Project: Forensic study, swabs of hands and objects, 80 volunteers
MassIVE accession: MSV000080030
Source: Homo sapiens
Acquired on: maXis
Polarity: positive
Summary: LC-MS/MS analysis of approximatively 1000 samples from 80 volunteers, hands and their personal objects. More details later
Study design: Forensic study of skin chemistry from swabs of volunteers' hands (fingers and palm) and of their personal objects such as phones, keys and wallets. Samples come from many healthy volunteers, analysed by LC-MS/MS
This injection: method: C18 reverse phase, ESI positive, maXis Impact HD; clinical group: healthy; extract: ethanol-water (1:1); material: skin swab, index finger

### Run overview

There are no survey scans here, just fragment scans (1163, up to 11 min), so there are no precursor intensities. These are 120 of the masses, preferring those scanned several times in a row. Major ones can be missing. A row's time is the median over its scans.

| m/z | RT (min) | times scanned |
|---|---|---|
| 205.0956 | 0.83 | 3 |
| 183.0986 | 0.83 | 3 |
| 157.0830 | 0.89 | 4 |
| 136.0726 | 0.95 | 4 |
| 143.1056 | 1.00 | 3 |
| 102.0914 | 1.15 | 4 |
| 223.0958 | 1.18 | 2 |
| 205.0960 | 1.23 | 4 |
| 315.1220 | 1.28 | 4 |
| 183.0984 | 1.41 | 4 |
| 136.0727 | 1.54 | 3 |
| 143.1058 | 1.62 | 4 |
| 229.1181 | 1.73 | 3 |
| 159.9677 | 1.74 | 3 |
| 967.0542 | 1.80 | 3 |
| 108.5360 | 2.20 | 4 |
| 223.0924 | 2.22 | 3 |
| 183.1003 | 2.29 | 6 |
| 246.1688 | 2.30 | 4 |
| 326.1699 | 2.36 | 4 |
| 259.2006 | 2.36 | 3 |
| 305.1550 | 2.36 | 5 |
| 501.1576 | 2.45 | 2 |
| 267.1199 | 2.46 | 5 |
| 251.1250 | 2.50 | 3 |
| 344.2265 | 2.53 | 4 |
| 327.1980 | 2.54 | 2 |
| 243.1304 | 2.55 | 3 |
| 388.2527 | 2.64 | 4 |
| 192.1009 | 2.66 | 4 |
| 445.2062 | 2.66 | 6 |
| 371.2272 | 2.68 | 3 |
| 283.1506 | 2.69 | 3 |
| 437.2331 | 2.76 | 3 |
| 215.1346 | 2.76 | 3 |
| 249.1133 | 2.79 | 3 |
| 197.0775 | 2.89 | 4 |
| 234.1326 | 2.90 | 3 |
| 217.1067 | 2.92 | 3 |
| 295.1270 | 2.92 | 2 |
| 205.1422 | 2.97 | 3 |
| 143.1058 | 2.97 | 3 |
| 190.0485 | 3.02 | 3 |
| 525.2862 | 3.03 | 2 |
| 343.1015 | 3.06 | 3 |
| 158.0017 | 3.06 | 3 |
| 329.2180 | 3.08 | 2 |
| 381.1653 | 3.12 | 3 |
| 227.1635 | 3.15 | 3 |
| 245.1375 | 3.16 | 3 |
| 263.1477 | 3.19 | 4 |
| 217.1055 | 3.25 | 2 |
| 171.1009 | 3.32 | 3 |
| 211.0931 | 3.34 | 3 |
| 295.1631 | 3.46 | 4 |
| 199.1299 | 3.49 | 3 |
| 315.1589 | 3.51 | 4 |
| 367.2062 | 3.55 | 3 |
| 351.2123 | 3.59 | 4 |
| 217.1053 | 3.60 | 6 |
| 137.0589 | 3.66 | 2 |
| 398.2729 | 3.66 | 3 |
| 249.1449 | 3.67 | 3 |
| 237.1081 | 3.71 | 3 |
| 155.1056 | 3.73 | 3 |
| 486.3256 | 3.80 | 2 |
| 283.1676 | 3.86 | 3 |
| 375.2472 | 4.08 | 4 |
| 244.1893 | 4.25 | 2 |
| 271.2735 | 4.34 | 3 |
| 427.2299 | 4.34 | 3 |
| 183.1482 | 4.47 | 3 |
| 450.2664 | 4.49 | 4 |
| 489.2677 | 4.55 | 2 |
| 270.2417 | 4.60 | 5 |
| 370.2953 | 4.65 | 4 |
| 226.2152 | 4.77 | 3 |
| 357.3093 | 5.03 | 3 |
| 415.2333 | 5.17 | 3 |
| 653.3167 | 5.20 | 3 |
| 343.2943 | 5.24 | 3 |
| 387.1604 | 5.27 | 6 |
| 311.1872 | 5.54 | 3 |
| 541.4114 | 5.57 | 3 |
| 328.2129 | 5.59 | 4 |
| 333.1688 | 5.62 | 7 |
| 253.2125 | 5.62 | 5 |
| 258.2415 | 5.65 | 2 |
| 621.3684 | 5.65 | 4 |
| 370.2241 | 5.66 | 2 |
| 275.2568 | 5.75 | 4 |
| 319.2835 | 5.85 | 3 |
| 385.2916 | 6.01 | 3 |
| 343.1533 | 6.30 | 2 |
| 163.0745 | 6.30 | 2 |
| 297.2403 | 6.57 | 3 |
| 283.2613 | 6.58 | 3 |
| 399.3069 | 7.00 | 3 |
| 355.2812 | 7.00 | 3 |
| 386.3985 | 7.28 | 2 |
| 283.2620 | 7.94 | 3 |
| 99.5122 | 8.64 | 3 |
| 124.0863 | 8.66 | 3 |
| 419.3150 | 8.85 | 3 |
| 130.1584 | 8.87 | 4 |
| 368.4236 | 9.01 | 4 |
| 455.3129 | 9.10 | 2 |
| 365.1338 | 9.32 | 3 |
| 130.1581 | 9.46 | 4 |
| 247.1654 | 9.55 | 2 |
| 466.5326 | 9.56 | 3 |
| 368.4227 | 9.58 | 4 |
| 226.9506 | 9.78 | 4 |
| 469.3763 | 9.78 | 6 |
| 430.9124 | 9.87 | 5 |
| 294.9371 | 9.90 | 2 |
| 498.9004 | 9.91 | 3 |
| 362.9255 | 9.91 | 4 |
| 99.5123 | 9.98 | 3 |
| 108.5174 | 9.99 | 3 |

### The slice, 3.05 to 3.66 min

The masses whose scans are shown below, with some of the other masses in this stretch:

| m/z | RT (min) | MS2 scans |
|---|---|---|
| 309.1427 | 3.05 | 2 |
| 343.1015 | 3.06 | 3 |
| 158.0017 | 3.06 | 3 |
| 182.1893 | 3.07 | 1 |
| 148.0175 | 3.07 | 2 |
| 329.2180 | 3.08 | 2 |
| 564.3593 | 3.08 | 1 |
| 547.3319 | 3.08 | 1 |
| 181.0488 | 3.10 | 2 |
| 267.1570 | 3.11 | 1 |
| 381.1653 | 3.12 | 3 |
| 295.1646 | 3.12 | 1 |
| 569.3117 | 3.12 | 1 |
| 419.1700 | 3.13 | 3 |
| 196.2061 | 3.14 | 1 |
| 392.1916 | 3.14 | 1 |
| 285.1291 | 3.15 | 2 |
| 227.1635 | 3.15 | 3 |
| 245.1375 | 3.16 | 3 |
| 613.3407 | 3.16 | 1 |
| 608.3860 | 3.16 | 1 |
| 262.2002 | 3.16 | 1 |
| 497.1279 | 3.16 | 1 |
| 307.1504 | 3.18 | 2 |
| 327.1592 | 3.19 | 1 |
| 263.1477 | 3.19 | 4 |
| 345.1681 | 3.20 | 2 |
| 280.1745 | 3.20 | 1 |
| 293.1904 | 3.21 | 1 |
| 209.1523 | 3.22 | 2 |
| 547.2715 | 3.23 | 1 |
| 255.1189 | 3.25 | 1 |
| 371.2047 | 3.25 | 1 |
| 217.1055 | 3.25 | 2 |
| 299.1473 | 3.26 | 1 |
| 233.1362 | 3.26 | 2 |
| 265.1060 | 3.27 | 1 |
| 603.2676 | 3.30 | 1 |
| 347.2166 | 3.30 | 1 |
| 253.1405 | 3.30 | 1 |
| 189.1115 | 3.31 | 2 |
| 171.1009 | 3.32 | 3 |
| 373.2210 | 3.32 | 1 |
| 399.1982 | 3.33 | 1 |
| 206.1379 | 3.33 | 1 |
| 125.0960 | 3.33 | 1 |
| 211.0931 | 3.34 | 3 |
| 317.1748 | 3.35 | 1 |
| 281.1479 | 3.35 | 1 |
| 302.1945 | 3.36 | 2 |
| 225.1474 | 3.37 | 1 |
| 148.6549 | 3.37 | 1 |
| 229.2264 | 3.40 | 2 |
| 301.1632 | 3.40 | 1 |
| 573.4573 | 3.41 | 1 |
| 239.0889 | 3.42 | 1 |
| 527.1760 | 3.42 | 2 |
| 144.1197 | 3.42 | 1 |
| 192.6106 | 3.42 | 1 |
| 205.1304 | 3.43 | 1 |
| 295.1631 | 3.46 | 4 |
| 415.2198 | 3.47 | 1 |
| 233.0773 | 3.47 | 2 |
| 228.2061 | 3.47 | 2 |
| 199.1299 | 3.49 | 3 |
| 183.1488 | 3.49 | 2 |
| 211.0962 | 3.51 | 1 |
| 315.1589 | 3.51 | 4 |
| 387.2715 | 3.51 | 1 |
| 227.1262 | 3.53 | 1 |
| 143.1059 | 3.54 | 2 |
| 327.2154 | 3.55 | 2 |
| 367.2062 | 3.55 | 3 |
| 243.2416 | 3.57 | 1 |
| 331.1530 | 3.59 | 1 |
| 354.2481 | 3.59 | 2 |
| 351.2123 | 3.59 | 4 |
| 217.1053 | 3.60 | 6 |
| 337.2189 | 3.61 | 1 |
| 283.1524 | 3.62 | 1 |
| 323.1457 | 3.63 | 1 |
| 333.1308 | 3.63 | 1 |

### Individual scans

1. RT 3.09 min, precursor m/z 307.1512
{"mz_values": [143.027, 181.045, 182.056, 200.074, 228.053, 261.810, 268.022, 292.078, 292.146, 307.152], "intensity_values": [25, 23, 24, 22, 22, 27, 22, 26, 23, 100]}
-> Best ion formula, uncertain: C15H24NaO5+. This spectrum alone may not be enough to confirm it. Some main peaks are unassigned, so the spectrum may be mixed.

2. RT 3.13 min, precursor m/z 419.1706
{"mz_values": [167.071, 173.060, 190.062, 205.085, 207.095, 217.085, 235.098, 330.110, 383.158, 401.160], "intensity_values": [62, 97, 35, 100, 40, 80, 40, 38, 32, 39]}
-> [M+H]+ of C22H26O8; best candidate, uncertain: syringaresinol, COc1cc(C2OCC3C(c4cc(OC)c(O)c(OC)c4)OCC23)cc(OC)c1O.
Annotated peaks:
  167.071 C9H11O3+
  173.060 C11H9O2+
  190.062 C11H10O3+•
  205.085 C12H13O3+
  217.085 C13H13O3+
  330.110 C18H18O6+•
  401.160 C22H25O7+
Ranked candidates for C22H26O8 [M+H]+:
  syringaresinol, COc1cc(C2OCC3C(c4cc(OC)c(O)c(OC)c4)OCC23)cc(OC)c1O, p=0.56
  other, p=0.44

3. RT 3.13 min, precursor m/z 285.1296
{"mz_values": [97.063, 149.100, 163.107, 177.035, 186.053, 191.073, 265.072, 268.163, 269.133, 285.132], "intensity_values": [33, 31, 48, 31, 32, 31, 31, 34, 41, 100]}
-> Best ion formula, uncertain: C12H22NaO6+. This ion alone may not settle the call. Some main peaks are unassigned, so the spectrum may be mixed.

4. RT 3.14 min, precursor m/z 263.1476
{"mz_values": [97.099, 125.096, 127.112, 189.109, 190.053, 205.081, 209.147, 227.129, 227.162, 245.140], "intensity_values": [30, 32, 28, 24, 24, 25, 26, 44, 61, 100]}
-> The ion is C12H23O6+. This scan alone may not settle the call. Some main peaks are unassigned, so the spectrum may be mixed.

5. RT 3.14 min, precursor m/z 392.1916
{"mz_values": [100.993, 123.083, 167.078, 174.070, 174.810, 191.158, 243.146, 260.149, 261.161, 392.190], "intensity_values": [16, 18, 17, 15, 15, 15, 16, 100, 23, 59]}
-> Losses from the precursor: C5H8O4 to 260.149.

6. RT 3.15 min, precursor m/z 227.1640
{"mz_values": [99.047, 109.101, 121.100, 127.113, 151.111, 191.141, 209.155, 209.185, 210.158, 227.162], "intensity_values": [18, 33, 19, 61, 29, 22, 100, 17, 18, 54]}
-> Fragments with one fitting formula: 109.101 C8H13+.

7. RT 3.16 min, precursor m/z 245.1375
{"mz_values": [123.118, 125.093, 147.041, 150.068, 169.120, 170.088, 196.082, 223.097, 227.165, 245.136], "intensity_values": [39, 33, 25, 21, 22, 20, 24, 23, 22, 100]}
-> Best ion formula, uncertain: C12H21O5+. This scan alone may not settle the call. Some main peaks are unassigned, so the spectrum may be mixed.

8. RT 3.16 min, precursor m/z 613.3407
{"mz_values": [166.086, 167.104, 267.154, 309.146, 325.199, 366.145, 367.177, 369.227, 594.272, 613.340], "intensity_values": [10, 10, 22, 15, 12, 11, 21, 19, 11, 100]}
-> Best ion formula, uncertain: C26H54NaO14+. This ion alone may not settle the call.

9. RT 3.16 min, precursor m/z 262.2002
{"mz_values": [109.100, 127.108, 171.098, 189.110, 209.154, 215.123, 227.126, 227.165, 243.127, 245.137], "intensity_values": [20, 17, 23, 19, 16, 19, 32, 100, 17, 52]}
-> Best ion formula, uncertain: C13H28NO4+. Some main peaks are unassigned, so the spectrum may be mixed.

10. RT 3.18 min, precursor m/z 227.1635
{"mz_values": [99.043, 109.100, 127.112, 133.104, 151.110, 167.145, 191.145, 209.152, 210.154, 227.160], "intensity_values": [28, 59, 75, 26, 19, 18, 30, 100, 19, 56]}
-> Formula candidates: C13H23O3+ 0.89. Under C13H23O3+: assigned product ions: 209.152 C13H21O2+, 151.110 C10H15O+, 127.112 C8H15O+, 109.100 C8H13+, 99.043 C5H7O2+.

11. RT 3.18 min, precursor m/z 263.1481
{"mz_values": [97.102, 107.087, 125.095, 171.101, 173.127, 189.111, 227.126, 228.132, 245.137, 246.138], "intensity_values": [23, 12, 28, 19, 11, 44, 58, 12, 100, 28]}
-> Tentatively the lipid MG 9:1;O2 (C12H22O6, [M+H]+). This scan alone may not settle the call.
Annotated peaks:
  97.102 C7H13+
  125.095 C8H13O+
  171.101 C9H15O3+
  189.111 C9H17O4+
  227.126 C12H19O4+
  245.137 C12H21O5+

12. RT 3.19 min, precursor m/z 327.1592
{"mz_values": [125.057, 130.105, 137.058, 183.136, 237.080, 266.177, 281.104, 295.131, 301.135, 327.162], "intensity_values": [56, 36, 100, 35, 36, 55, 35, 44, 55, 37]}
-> Best ion formula, uncertain: C20H23O4+. This scan alone may not settle the call. Some main peaks are unassigned, so the spectrum may be mixed.

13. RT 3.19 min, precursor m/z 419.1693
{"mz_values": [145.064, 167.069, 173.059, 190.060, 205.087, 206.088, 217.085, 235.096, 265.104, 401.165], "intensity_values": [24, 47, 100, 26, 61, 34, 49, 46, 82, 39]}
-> [M+H]+ of C22H26O8; best candidate, uncertain: syringaresinol, COc1cc(C2OCC3C(c4cc(OC)c(O)c(OC)c4)OCC23)cc(OC)c1O.

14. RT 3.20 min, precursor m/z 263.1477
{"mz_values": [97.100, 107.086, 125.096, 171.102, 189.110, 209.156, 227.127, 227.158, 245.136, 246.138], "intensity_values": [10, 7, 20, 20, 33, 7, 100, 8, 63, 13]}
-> Tentatively the lipid MG 9:1;O2 (C12H22O6, [M+H]+). This scan alone may not settle the call.
Annotated peaks:
  97.100 C7H13+
  107.086 C8H11+
  125.096 C8H13O+
  171.102 C9H15O3+
  227.127 C12H19O4+
  245.136 C12H21O5+

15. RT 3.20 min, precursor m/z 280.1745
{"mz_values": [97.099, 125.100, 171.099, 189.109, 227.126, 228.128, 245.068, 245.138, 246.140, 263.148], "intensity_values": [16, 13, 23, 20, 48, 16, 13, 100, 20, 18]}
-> Appears at about the same time as scan 11, and together they fit one molecule, C12H22O6, as [M+H]+ there and [M+NH4]+ here. Probably MG 9:1;O2, C12H22O6, as [M+NH4]+.
Annotated peaks:
  227.126 C12H19O4+
  245.138 C12H21O5+
  263.148 C12H23O6+

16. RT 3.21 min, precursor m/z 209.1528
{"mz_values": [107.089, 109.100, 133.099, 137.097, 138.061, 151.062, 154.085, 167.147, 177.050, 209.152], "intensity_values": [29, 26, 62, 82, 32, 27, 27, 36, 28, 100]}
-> The ion is C13H21O2+. Some main peaks are unassigned, so the spectrum may be mixed.

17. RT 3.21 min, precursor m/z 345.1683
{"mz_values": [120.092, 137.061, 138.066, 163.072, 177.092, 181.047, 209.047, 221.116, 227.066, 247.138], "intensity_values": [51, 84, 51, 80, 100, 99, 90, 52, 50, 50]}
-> The ion is C20H25O5+. This scan alone may not settle the call. Some main peaks are unassigned, so the spectrum may be mixed.

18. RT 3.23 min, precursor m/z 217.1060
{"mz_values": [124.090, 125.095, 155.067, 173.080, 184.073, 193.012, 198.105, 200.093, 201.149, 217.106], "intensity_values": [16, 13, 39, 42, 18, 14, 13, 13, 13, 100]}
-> No confident match or formula.

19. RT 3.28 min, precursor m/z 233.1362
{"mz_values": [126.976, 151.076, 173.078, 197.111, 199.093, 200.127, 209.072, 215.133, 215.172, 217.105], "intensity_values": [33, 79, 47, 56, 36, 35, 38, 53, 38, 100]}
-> Best ion formula, uncertain: C11H21O5+. This scan alone may not settle the call. Some main peaks are unassigned, so the spectrum may be mixed.

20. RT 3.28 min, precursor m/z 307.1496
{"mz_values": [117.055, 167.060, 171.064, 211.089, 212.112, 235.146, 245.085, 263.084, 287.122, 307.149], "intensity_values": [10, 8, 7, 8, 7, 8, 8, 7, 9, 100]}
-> Best ion formula, uncertain: C15H24NaO5+. This ion alone may not settle the call.

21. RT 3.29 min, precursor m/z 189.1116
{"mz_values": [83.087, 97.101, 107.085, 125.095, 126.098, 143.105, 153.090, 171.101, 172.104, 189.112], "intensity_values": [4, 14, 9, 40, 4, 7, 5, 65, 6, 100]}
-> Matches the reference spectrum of Azelaic acid. Formula C9H16O4, ion [M+H]+, structure O=C(O)CCCCCCCC(=O)O. Shorthand FA 9:1;O2.
Annotated peaks:
  97.101 C7H13+
  107.085 C8H11+
  125.095 C8H13O+
  143.105 C8H15O2+
  153.090 C9H13O2+
  171.101 C9H15O3+
  189.112 C9H17O4+ (precursor)

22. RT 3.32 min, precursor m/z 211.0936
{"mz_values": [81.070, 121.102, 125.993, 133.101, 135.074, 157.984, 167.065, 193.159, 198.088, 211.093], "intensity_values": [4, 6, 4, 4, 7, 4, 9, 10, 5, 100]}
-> Elutes with scan 21, and together they fit one molecule, C9H16O4, as [M+H]+ there and [M+Na]+ here. So this ion is probably C9H16NaO4+.

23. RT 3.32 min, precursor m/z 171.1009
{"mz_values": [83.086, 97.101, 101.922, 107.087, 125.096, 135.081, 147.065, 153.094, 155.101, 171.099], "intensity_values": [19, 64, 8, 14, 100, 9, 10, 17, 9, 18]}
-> Comes out with scan 21, and together they fit one molecule, C9H16O4, as [M+H]+ there and [M+H-H2O]+ here. The ion is then C9H15O3+.
Annotated peaks:
  83.086 C6H11+
  97.101 C7H13+
  125.096 C8H13O+

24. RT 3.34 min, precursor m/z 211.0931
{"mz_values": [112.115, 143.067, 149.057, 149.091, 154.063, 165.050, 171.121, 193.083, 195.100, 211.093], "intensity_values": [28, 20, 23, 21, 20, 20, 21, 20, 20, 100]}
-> Appears at about the same time as scan 21, and the two masses fit one molecule, C9H16O4, as [M+H]+ there and [M+Na]+ here. The ion is then C9H16NaO4+.

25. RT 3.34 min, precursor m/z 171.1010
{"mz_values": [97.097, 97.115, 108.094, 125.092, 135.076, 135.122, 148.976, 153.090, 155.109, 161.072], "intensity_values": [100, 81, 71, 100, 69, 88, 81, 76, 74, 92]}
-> Elutes with scan 21, and together they fit one molecule, C9H16O4, as [M+H]+ there and [M+H-H2O]+ here. The ion is then C9H15O3+.

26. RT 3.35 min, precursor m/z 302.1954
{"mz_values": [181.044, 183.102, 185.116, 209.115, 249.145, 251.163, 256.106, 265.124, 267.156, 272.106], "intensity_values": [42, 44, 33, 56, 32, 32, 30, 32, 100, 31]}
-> Best ion formula, uncertain: C15H28NO5+. Some main peaks are unassigned, so the spectrum may be mixed.

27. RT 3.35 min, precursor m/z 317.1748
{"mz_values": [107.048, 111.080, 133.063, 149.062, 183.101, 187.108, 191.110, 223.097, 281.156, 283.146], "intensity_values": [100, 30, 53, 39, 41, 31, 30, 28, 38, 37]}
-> Best ion formula, uncertain: C19H25O4+. This scan alone may not settle the call. Some main peaks are unassigned, so the spectrum may be mixed.

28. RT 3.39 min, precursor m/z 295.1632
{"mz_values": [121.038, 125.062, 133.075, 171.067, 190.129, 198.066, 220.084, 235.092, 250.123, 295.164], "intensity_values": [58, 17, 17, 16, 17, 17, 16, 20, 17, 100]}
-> Best ion formula, uncertain: C15H23N2O4+. This scan alone may not settle the call. Some main peaks are unassigned, so the spectrum may be mixed.

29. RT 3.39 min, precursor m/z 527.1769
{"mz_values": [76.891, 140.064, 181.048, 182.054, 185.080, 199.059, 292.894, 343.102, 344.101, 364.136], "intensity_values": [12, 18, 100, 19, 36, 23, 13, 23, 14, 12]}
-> The ion is C24H31O13+. This scan alone may not settle the call.
Annotated peaks:
  181.048 C9H9O4+
  185.080 C9H13O4+
  199.059 C9H11O5+
  343.102 C15H19O9+
  344.101 C22H16O4+•
  364.136 C15H24O10+•

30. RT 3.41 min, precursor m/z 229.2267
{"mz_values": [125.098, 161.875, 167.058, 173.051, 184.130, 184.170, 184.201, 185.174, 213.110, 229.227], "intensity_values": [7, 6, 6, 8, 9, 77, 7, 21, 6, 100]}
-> Best ion formula, uncertain: C13H29N2O+.
Annotated peaks:
  184.170 C11H22NO+
  229.227 C13H29N2O+ (precursor)
Ranked candidates for C13H28N2O [M+H]+:
  N-[3-(dimethylamino)propyl]octanamide, CCCCCCCC(=O)NCCCN(C)C, p=0.15
  N-[2-(dimethylamino)ethyl]nonanamide, CCCCCCCCC(=O)NCCN(C)C, p=0.10
  N-[3-(ethylamino)propyl]octanamide, CCCCCCCC(=O)NCCCNCC, p=0.08
  other, p=0.67

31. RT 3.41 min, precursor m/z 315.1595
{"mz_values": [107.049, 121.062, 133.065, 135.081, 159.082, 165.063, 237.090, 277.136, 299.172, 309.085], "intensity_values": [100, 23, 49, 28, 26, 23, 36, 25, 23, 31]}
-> Best ion formula, uncertain: C19H23O4+. Some main peaks are unassigned, so the spectrum may be mixed.

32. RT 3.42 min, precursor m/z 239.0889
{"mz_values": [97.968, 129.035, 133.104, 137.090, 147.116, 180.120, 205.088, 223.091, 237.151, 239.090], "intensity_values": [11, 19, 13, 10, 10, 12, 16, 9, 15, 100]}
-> Not annotated.

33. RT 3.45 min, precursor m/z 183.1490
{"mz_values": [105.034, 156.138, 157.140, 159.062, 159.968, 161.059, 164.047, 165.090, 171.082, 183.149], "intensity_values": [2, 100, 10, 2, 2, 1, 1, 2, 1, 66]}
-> The ion is C10H19N2O+. This scan alone may not settle the call.
Annotated peaks:
  156.138 C9H18NO+
  183.149 C10H19N2O+ (precursor)

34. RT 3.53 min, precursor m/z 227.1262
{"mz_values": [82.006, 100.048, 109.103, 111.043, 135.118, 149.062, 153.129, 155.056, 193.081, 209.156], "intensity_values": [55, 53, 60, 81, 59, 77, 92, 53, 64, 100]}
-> Best ion formula, uncertain: C12H19O4+. This scan alone may not settle the call. Some main peaks are unassigned, so the spectrum may be mixed.

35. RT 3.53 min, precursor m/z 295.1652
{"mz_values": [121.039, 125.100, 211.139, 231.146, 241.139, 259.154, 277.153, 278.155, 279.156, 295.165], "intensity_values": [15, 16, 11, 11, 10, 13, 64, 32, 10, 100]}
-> Best ion formula, uncertain: C15H23N2O4+. This scan alone may not settle the call.

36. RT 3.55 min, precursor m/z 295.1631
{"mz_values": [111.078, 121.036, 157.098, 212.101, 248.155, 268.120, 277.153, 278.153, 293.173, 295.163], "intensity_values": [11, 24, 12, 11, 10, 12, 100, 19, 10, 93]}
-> C15H23N2O4+; most likely C15H22N2O4 as [M+H]+. No structure assigned. This scan alone may not settle the call.
Annotated peaks:
  277.153 C15H21N2O3+
  295.163 C15H23N2O4+ (precursor)

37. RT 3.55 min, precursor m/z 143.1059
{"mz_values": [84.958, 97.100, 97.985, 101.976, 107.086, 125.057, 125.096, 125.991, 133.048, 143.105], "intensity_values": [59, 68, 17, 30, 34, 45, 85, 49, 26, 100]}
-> The ion is C8H15O2+. This scan alone may not settle the call.

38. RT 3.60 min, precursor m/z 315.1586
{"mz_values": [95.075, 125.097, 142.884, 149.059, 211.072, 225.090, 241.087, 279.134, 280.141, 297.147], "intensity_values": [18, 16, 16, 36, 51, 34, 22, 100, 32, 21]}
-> C19H23O4+; most likely C19H22O4 as [M+H]+. No structure assigned. Some main peaks are unassigned, so the spectrum may be mixed.

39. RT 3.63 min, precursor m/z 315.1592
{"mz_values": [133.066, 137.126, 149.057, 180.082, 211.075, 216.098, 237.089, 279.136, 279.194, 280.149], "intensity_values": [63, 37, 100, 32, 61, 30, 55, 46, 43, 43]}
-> The ion is C19H23O4+. This scan alone may not settle the call. Some main peaks are unassigned, so the spectrum may be mixed.

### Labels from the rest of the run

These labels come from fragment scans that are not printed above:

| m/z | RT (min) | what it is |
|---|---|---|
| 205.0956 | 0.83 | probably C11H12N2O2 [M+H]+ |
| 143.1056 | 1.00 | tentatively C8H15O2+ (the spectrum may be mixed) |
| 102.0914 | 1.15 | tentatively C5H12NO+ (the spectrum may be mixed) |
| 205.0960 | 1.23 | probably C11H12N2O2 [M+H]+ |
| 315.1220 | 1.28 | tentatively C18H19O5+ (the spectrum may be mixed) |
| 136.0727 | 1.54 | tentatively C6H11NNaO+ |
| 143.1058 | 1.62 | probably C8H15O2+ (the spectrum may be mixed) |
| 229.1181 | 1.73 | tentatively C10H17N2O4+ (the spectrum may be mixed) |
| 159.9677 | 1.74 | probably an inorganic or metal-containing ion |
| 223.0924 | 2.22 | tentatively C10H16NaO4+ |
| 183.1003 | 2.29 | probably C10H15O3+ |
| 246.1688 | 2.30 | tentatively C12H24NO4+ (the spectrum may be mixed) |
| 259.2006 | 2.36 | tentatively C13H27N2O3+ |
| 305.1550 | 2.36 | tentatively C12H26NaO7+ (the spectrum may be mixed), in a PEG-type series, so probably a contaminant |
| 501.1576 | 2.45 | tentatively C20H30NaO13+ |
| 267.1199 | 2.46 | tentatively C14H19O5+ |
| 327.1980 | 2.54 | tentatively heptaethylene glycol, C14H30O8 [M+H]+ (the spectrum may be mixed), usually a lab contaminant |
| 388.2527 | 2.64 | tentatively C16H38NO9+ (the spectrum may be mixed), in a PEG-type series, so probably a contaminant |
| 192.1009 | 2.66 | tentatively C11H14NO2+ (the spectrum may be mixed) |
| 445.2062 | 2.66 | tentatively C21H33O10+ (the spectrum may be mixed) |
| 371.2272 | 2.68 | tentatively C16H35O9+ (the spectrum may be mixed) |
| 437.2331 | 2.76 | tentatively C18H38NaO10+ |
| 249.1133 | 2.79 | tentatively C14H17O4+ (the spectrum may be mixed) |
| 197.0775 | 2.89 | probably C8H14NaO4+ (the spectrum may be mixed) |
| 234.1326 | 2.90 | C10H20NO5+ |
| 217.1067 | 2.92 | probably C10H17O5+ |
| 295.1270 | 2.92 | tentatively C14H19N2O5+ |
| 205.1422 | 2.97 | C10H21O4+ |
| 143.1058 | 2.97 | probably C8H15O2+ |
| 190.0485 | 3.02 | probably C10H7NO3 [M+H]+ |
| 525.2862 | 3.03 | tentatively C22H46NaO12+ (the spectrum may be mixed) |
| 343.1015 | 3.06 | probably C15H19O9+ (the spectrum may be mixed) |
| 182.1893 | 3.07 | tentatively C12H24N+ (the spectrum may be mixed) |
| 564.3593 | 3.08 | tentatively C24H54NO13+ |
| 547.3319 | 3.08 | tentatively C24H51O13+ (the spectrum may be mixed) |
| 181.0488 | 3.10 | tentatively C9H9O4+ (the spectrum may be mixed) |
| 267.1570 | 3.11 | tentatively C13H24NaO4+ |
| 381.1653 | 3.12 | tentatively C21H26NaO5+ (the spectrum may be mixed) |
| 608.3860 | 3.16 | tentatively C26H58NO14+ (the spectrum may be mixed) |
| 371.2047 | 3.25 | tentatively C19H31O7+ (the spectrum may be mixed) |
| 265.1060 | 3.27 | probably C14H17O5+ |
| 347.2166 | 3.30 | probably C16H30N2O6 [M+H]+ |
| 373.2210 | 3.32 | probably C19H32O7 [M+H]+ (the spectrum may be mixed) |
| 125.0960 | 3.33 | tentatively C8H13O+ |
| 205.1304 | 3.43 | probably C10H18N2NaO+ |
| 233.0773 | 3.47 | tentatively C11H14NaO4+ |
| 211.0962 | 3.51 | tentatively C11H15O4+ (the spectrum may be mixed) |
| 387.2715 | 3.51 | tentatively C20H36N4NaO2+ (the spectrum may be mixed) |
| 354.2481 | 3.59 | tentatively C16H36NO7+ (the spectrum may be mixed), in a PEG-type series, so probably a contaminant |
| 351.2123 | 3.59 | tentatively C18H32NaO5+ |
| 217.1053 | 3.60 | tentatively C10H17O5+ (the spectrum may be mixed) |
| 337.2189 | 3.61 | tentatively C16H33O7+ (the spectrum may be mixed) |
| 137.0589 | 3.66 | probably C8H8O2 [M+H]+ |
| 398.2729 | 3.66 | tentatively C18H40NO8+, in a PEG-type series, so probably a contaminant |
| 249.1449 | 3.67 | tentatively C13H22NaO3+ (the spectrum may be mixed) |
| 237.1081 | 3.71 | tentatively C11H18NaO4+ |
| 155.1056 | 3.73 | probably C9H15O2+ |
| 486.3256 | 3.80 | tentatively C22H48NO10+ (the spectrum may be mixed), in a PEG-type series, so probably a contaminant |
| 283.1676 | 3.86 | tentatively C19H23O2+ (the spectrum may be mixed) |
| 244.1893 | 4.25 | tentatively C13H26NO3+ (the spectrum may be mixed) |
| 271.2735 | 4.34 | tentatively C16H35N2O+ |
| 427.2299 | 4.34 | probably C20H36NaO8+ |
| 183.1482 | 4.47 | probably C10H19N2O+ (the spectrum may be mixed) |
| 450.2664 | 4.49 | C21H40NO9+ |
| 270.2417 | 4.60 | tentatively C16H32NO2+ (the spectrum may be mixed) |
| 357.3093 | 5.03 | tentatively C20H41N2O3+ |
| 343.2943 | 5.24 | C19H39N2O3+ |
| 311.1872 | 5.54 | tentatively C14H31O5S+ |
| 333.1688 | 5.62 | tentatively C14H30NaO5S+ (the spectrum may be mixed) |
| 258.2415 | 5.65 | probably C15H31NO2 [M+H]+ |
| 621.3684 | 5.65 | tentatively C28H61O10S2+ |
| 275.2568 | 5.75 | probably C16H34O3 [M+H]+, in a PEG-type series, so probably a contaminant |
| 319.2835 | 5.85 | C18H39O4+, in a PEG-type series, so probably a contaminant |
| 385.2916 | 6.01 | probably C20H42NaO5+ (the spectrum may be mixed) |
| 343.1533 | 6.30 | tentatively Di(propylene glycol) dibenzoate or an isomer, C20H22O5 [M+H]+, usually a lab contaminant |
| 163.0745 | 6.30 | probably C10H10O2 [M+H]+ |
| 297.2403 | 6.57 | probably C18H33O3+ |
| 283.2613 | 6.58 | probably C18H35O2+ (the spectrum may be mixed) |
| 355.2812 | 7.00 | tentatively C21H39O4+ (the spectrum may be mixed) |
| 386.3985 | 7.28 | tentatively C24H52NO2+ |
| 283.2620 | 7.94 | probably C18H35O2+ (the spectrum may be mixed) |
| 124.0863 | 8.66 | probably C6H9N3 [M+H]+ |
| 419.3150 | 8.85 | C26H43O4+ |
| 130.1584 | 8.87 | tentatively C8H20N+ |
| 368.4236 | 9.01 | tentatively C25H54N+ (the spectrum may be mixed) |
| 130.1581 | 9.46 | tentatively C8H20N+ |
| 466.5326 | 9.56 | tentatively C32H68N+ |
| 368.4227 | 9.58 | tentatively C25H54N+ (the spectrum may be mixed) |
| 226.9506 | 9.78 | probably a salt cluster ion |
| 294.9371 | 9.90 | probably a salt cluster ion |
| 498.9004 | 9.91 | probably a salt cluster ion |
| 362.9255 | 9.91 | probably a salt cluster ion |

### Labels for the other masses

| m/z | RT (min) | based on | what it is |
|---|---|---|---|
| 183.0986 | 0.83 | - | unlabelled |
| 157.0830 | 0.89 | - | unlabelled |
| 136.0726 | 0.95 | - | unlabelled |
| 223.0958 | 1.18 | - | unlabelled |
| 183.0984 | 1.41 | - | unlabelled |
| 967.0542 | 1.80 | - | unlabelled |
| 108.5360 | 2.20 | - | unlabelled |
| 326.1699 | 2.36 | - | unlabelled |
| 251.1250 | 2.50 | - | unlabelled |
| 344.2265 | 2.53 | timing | probably [M+NH4]+ of the molecule that gives 327.1980 (tentatively heptaethylene glycol), usually a lab contaminant |
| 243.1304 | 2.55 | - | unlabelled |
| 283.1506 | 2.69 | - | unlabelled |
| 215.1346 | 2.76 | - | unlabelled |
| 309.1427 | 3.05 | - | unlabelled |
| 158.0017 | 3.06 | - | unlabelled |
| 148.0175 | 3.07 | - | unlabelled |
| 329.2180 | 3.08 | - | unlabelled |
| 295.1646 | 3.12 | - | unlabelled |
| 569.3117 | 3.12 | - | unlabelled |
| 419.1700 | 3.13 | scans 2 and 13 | tentatively syringaresinol, C22H26O8 [M+H]+ |
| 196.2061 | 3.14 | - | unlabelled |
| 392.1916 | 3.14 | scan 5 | unlabelled |
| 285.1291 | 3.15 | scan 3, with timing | probably [M+Na]+ of the molecule that gives 280.1745 (likely MG 9:1;O2) |
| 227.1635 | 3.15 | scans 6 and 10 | unlabelled |
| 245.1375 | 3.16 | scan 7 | tentatively C12H21O5+ (the spectrum may be mixed) |
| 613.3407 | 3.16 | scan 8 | tentatively C26H54NaO14+ |
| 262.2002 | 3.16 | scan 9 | tentatively C13H28NO4+ (the spectrum may be mixed) |
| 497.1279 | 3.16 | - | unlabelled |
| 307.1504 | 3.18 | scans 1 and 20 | tentatively C15H24NaO5+ (the spectrum may be mixed) |
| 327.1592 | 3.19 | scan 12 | tentatively C20H23O4+ (the spectrum may be mixed) |
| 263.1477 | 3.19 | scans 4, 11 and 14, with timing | probably [M+H]+ of the molecule that gives 280.1745 (likely MG 9:1;O2) |
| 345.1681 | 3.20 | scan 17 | probably C20H25O5+ (the spectrum may be mixed) |
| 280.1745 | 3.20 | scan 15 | likely MG 9:1;O2, C12H22O6 [M+NH4]+ |
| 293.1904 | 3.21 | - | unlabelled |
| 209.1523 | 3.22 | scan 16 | probably C13H21O2+ (the spectrum may be mixed) |
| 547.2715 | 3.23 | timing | probably [2M+Na]+ of the molecule that gives 280.1745 (likely MG 9:1;O2) |
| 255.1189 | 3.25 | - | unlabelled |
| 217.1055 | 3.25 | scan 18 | unlabelled |
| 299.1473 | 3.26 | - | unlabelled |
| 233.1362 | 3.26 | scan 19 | tentatively C11H21O5+ (the spectrum may be mixed) |
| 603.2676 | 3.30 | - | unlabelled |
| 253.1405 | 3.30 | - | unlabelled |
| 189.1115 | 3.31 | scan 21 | putatively Azelaic acid, C9H16O4 [M+H]+ |
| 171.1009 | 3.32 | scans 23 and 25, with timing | probably [M+H-H2O]+ of the molecule that gives 189.1115 (putatively Azelaic acid) |
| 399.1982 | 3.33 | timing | probably [2M+Na]+ of the molecule that gives 189.1115 (putatively Azelaic acid) |
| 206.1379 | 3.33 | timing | probably [M+NH4]+ of the molecule that gives 189.1115 (putatively Azelaic acid) |
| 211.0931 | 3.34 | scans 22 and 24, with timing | probably [M+Na]+ of the molecule that gives 189.1115 (putatively Azelaic acid) |
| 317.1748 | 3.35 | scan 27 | tentatively C19H25O4+ (the spectrum may be mixed) |
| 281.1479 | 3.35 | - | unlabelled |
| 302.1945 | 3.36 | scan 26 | tentatively C15H28NO5+ (the spectrum may be mixed) |
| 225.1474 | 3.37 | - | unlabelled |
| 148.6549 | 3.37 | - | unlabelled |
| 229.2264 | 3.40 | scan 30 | tentatively C13H29N2O+ |
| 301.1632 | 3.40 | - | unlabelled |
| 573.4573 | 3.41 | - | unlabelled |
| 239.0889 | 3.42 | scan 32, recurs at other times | unlabelled (perhaps background, or a peak's tail) |
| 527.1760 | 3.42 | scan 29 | probably C24H31O13+ |
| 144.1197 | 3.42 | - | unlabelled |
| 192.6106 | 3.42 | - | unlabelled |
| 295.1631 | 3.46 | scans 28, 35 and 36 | probably C15H22N2O4 [M+H]+ |
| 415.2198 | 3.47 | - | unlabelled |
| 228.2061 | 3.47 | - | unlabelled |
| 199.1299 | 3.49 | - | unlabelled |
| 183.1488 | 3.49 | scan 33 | probably C10H19N2O+ |
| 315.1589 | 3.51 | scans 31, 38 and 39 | probably C19H22O4 [M+H]+ (the spectrum may be mixed) |
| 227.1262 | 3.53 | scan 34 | tentatively C12H19O4+ (the spectrum may be mixed) |
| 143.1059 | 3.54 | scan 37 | probably C8H15O2+ |
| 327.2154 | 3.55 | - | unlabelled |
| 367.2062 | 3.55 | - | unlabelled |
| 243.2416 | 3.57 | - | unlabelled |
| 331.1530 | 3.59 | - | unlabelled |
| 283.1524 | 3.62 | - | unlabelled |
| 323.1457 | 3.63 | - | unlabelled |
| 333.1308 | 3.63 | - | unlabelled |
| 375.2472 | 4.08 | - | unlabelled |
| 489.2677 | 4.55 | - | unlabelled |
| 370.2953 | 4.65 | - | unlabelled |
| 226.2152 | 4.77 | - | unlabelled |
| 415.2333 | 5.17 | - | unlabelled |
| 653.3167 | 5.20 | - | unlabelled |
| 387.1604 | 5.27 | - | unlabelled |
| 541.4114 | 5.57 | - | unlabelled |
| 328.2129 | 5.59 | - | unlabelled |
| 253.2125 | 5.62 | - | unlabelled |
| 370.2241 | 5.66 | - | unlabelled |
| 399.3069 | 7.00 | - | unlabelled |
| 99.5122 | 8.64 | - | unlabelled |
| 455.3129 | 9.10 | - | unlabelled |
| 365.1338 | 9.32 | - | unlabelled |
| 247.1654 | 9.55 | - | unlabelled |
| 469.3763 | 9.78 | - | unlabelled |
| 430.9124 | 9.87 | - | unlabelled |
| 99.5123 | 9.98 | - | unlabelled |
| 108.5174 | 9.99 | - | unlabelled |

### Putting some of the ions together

- At 2.54 min, 2 masses probably come from one molecule, tentatively heptaethylene glycol (C14H30O8), usually a lab contaminant: 327.1980 [M+H]+ and 344.2265 [M+NH4]+.
- At 3.20 min, 4 masses probably come from one molecule, likely MG 9:1;O2 (C12H22O6): 280.1745 [M+NH4]+, 263.1477 [M+H]+, 285.1291 [M+Na]+ and 547.2715 [2M+Na]+.
- At 3.31 min, 5 masses probably come from one molecule, putatively Azelaic acid (C9H16O4): 189.1115 [M+H]+, 211.0931 [M+Na]+, 206.1379 [M+NH4]+, 171.1009 [M+H-H2O]+ and 399.1982 [2M+Na]+.